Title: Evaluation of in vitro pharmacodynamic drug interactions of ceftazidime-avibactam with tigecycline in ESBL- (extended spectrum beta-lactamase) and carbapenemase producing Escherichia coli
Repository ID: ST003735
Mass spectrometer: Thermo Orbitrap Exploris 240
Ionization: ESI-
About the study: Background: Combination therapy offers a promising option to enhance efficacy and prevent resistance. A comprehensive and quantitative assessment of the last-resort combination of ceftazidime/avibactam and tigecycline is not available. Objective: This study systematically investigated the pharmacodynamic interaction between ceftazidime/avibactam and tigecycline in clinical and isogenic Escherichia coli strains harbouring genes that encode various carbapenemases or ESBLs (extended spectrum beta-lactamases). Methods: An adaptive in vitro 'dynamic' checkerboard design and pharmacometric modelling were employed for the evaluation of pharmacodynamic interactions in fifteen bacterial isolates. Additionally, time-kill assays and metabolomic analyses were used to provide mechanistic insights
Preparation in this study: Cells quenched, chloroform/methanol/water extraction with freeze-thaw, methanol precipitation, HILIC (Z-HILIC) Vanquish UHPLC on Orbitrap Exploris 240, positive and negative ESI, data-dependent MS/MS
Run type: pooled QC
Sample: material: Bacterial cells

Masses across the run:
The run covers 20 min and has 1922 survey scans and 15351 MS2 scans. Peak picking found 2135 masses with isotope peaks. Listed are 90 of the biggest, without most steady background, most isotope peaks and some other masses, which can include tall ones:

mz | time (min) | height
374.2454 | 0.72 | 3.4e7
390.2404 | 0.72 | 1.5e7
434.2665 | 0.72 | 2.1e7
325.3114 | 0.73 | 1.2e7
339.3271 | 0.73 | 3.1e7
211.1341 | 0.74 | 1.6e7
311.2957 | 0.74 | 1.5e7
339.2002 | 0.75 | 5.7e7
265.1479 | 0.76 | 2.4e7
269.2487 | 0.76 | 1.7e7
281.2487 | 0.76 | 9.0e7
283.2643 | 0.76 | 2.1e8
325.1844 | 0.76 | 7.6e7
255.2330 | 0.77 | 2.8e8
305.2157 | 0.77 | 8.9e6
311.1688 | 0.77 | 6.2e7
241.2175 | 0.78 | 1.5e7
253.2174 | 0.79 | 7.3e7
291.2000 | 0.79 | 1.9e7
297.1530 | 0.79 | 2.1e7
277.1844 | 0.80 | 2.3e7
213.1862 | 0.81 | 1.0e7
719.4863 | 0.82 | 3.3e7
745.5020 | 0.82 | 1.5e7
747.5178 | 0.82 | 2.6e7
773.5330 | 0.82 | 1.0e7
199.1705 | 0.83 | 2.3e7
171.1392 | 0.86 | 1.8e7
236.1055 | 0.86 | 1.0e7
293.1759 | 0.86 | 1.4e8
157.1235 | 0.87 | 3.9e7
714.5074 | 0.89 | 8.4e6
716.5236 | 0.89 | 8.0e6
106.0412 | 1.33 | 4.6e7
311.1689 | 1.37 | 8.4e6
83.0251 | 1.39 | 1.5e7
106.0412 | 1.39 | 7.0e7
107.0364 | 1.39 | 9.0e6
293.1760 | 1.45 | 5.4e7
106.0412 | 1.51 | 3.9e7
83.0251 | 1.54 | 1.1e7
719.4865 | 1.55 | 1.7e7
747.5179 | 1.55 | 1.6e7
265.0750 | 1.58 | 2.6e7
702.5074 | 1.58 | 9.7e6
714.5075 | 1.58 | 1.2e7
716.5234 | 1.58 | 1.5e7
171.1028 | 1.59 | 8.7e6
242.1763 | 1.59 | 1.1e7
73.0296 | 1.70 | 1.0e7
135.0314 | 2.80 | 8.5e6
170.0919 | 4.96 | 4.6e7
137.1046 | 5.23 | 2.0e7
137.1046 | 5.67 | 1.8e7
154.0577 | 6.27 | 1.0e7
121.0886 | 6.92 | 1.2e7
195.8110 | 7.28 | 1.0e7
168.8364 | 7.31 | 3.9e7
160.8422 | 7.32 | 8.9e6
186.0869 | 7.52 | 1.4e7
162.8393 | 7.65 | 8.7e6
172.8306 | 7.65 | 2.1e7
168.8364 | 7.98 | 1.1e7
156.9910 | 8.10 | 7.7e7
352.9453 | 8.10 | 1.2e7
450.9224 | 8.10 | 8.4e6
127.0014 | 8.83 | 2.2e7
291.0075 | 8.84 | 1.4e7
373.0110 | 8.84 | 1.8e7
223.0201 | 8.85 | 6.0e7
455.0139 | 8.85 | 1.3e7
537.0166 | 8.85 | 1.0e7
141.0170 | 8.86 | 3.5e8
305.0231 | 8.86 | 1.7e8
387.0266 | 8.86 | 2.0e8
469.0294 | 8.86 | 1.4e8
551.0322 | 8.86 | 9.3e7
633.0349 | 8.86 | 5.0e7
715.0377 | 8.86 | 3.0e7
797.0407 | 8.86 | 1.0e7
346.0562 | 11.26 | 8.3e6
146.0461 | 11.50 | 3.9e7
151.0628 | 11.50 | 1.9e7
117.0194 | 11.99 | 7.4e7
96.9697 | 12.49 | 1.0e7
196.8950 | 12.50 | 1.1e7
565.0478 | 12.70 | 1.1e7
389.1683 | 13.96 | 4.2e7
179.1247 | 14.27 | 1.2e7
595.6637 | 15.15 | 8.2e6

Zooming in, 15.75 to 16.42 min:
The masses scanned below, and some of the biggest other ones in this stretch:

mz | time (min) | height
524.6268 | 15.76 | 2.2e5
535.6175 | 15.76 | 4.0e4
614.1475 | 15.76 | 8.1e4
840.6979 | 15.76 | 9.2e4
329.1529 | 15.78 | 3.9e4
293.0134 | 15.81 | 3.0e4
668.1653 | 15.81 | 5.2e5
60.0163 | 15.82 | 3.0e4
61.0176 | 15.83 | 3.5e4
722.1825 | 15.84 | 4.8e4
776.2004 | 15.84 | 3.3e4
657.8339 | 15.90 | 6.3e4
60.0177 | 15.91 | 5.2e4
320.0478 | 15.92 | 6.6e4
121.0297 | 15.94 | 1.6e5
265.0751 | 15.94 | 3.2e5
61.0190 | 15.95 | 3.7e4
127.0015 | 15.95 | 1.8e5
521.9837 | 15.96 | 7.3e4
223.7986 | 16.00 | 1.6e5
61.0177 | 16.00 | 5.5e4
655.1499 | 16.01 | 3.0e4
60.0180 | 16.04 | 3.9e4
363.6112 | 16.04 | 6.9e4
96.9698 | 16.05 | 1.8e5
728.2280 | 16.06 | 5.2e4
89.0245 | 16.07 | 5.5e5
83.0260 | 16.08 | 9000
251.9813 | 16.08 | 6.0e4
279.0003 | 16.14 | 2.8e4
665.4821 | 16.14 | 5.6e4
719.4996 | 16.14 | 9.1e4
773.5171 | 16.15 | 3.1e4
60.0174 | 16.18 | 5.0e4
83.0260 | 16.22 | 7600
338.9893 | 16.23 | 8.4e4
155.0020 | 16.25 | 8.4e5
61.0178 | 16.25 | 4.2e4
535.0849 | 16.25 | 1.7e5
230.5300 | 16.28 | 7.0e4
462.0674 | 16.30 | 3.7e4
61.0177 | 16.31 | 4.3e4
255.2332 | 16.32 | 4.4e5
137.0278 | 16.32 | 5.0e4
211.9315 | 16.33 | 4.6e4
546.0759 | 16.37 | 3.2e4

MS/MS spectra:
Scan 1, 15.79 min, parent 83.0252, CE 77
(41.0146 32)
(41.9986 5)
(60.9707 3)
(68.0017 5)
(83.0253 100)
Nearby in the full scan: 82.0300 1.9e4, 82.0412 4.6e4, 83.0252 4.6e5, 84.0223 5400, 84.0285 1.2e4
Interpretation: C3H3N2O-; most likely C3H4N2O as [M-H]-. No structure assigned.
Candidates for C3H4N2O [M-H]-, with the chance of each:
- N-cyanoacetamide, CC(=O)NC#N (0.37)
- something else (0.63)
Annotated peaks:
- m/z 83.0253 precursor
- m/z 68.0017 C2N2O-•
- m/z 41.9986 CNO- loss of C2H3N

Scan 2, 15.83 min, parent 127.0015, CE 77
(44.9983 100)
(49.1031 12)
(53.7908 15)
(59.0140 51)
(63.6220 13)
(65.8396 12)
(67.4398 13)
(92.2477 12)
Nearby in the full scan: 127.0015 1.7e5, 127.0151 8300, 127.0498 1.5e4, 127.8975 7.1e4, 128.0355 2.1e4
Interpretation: Reads as salt cluster ion (C3H4O4Na-).

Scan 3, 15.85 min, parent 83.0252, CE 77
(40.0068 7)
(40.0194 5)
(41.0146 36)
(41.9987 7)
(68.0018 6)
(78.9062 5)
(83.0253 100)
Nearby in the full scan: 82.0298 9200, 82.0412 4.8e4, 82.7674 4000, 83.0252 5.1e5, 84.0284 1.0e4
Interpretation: Composition C3H3N2O-; not identified further.
Annotated peaks:
- m/z 83.0253 precursor
- m/z 68.0018 C2N2O-•
- m/z 41.9987 CNO- loss of C2H3N
- m/z 40.0194 C2H2N- loss of HNCO

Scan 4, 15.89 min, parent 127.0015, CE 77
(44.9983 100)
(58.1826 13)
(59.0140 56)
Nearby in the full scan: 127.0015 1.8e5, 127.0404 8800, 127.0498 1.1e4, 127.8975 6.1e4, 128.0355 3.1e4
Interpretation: Reads as salt cluster ion (C3H4O4Na-).

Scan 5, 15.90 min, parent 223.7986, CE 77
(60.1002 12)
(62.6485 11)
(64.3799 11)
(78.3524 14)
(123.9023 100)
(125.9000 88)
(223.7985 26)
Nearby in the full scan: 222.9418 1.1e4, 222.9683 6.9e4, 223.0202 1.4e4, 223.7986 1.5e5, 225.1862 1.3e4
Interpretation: Likely inorganic or metal-containing ion. This scan alone may not settle the call.

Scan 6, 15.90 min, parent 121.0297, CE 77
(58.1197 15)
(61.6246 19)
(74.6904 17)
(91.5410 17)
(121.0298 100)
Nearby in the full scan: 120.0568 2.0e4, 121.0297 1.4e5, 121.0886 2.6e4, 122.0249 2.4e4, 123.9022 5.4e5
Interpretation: Composition C7H5O2-; not identified further. This scan alone may not settle the call.

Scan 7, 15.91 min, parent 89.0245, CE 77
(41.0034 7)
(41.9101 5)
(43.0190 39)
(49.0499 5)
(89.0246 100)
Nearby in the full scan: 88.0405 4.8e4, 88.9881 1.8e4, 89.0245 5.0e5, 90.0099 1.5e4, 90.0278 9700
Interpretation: Composition C3H5O3-; not identified further.
Annotated peaks:
- m/z 89.0246 precursor
- m/z 43.0190 C2H3O- loss of CH2O2
- m/z 41.0034 C2HO- loss of CH4O2

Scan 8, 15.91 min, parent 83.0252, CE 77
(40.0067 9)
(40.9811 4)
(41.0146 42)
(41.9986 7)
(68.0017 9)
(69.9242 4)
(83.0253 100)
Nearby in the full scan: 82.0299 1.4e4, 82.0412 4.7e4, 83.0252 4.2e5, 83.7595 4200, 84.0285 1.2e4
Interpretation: Composition C3H3N2O-; not identified further.
Annotated peaks:
- m/z 83.0253 precursor
- m/z 68.0017 C2N2O-•
- m/z 41.9986 CNO- loss of C2H3N

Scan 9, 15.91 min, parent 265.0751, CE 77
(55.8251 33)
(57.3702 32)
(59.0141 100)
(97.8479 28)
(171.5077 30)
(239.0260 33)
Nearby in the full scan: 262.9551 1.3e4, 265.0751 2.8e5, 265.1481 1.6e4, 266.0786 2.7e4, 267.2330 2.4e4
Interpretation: Composition C10H17O6S-; not identified further. This scan alone may not settle the call. Much of the strong signal is not assigned to this ion.

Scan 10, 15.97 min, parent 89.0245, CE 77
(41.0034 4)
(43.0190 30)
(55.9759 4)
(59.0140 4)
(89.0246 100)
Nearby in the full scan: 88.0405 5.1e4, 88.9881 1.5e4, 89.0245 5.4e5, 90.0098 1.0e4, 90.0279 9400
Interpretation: Composition C3H5O3-; not identified further.
Annotated peaks:
- m/z 89.0246 precursor
- m/z 59.0140 C2H3O2- loss of CH2O
- m/z 43.0190 C2H3O- loss of CH2O2
- m/z 41.0034 C2HO- loss of CH4O2

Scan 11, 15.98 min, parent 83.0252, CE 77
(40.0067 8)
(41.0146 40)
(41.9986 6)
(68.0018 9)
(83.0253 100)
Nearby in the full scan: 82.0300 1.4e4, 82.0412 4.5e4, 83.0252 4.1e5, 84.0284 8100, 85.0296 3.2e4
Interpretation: C3H3N2O-; most likely C3H4N2O as [M-H]-. No structure assigned.
Candidates for C3H4N2O [M-H]-, with the chance of each:
- N-cyanoacetamide, CC(=O)NC#N (0.43)
- something else (0.57)
Annotated peaks:
- m/z 83.0253 precursor
- m/z 68.0018 C2N2O-•
- m/z 41.9986 CNO- loss of C2H3N

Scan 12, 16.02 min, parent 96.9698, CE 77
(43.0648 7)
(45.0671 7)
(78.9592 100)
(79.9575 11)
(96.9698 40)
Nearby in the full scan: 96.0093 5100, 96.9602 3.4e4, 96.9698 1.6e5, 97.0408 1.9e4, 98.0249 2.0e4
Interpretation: Composition H2O4P-; not identified further. Possibly formed in the source.
Annotated peaks:
- m/z 96.9698 precursor
- m/z 78.9592 O3P- loss of H2O

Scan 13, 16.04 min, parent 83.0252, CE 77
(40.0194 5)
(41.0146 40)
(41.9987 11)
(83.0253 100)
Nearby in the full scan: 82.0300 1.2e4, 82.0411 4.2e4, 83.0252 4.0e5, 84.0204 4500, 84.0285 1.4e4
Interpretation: C3H3N2O-; most likely C3H4N2O as [M-H]-. No structure assigned.
Candidates for C3H4N2O [M-H]-, with the chance of each:
- N-cyanoacetamide, CC(=O)NC#N (0.31)
- something else (0.69)
Annotated peaks:
- m/z 83.0253 precursor
- m/z 41.9987 CNO- loss of C2H3N
- m/z 40.0194 C2H2N- loss of HNCO

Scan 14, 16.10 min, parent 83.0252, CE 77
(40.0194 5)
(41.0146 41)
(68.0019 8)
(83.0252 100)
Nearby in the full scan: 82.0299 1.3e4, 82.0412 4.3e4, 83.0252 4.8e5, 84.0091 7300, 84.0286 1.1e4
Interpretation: C3H3N2O-; most likely C3H4N2O as [M-H]-. No structure assigned.
Candidates for C3H4N2O [M-H]-, with the chance of each:
- N-cyanoacetamide, CC(=O)NC#N (0.43)
- something else (0.57)
Annotated peaks:
- m/z 83.0252 precursor
- m/z 68.0019 C2N2O-•
- m/z 40.0194 C2H2N- loss of HNCO

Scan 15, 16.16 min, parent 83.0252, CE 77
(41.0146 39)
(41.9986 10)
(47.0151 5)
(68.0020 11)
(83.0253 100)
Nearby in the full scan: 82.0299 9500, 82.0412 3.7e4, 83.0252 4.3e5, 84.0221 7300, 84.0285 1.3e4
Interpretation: C3H3N2O-; most likely C3H4N2O as [M-H]-. No structure assigned.
Candidates for C3H4N2O [M-H]-, with the chance of each:
- N-cyanoacetamide, CC(=O)NC#N (0.37)
- something else (0.63)
Annotated peaks:
- m/z 83.0253 precursor
- m/z 68.0020 C2N2O-•
- m/z 41.9986 CNO- loss of C2H3N

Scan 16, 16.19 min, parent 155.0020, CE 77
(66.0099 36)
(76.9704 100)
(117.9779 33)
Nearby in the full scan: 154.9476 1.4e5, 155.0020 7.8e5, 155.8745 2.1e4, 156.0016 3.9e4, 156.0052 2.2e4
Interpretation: Composition C3H7O5S-; not identified further.
Candidates, with the chance of each:
- methyl 2,2-dihydroxyethanesulfonate, COS(=O)(=O)CC(O)O as [M-H]- (0.14)
- Methanesulfonic acid, CS(=O)(=O)O as [M+CH3COO]- (0.03)
- something else (0.83)
Annotated peaks:
- m/z 76.9704 CHO2S- loss of C2H6O3

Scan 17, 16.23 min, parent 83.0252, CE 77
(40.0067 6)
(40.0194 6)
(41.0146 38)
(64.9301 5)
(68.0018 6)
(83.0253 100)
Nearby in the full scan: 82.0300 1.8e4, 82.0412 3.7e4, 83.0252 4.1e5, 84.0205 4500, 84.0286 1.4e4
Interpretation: C3H3N2O-; most likely C3H4N2O as [M-H]-. No structure assigned.
Candidates for C3H4N2O [M-H]-, with the chance of each:
- N-cyanoacetamide, CC(=O)NC#N (0.43)
- something else (0.57)
Annotated peaks:
- m/z 83.0253 precursor
- m/z 68.0018 C2N2O-•
- m/z 40.0194 C2H2N- loss of HNCO

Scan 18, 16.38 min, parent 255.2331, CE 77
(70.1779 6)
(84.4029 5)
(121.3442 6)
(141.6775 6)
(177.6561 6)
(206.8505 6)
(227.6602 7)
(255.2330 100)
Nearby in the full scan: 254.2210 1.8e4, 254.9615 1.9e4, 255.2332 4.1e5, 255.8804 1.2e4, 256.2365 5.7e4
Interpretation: Ion formula probably C16H31O2-. This scan alone may not settle the call.

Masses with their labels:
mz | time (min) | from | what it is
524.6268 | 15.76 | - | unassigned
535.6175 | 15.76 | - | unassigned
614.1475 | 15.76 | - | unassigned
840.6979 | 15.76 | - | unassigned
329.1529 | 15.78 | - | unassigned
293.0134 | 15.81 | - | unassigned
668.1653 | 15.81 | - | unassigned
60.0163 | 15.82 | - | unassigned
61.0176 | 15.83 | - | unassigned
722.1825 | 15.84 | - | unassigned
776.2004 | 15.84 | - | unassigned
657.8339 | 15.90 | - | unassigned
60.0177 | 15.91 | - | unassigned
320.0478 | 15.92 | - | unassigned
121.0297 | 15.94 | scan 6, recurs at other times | probably C7H5O2- (perhaps background, or a peak's tail)
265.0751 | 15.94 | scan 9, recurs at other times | probably C10H17O6S- (the spectrum may be mixed) (perhaps background, or a peak's tail)
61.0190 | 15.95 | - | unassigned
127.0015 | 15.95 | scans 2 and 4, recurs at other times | probably a salt cluster ion (perhaps background, or a peak's tail)
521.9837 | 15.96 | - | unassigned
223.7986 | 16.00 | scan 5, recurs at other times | probably an inorganic or metal-containing ion (perhaps background, or a peak's tail)
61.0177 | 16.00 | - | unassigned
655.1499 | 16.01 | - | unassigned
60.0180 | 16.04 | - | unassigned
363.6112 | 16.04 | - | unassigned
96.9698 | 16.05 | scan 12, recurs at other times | probably H2O4P- (perhaps background, or a peak's tail)
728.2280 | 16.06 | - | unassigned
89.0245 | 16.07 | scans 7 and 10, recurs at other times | C3H5O3- (perhaps background, or a peak's tail)
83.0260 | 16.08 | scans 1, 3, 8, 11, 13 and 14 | probably C3H4N2O [M-H]-
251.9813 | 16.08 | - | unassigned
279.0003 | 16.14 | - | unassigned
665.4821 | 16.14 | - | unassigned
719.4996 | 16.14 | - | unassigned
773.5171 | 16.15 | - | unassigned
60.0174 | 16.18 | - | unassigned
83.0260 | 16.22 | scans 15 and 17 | probably C3H4N2O [M-H]-
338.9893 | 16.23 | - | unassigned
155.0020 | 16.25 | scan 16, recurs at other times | C3H7O5S- (perhaps background, or a peak's tail)
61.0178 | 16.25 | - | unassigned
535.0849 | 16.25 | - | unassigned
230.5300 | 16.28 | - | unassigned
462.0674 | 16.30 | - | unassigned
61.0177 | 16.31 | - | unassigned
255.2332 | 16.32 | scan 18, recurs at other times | tentatively C16H31O2- (perhaps background, or a peak's tail)
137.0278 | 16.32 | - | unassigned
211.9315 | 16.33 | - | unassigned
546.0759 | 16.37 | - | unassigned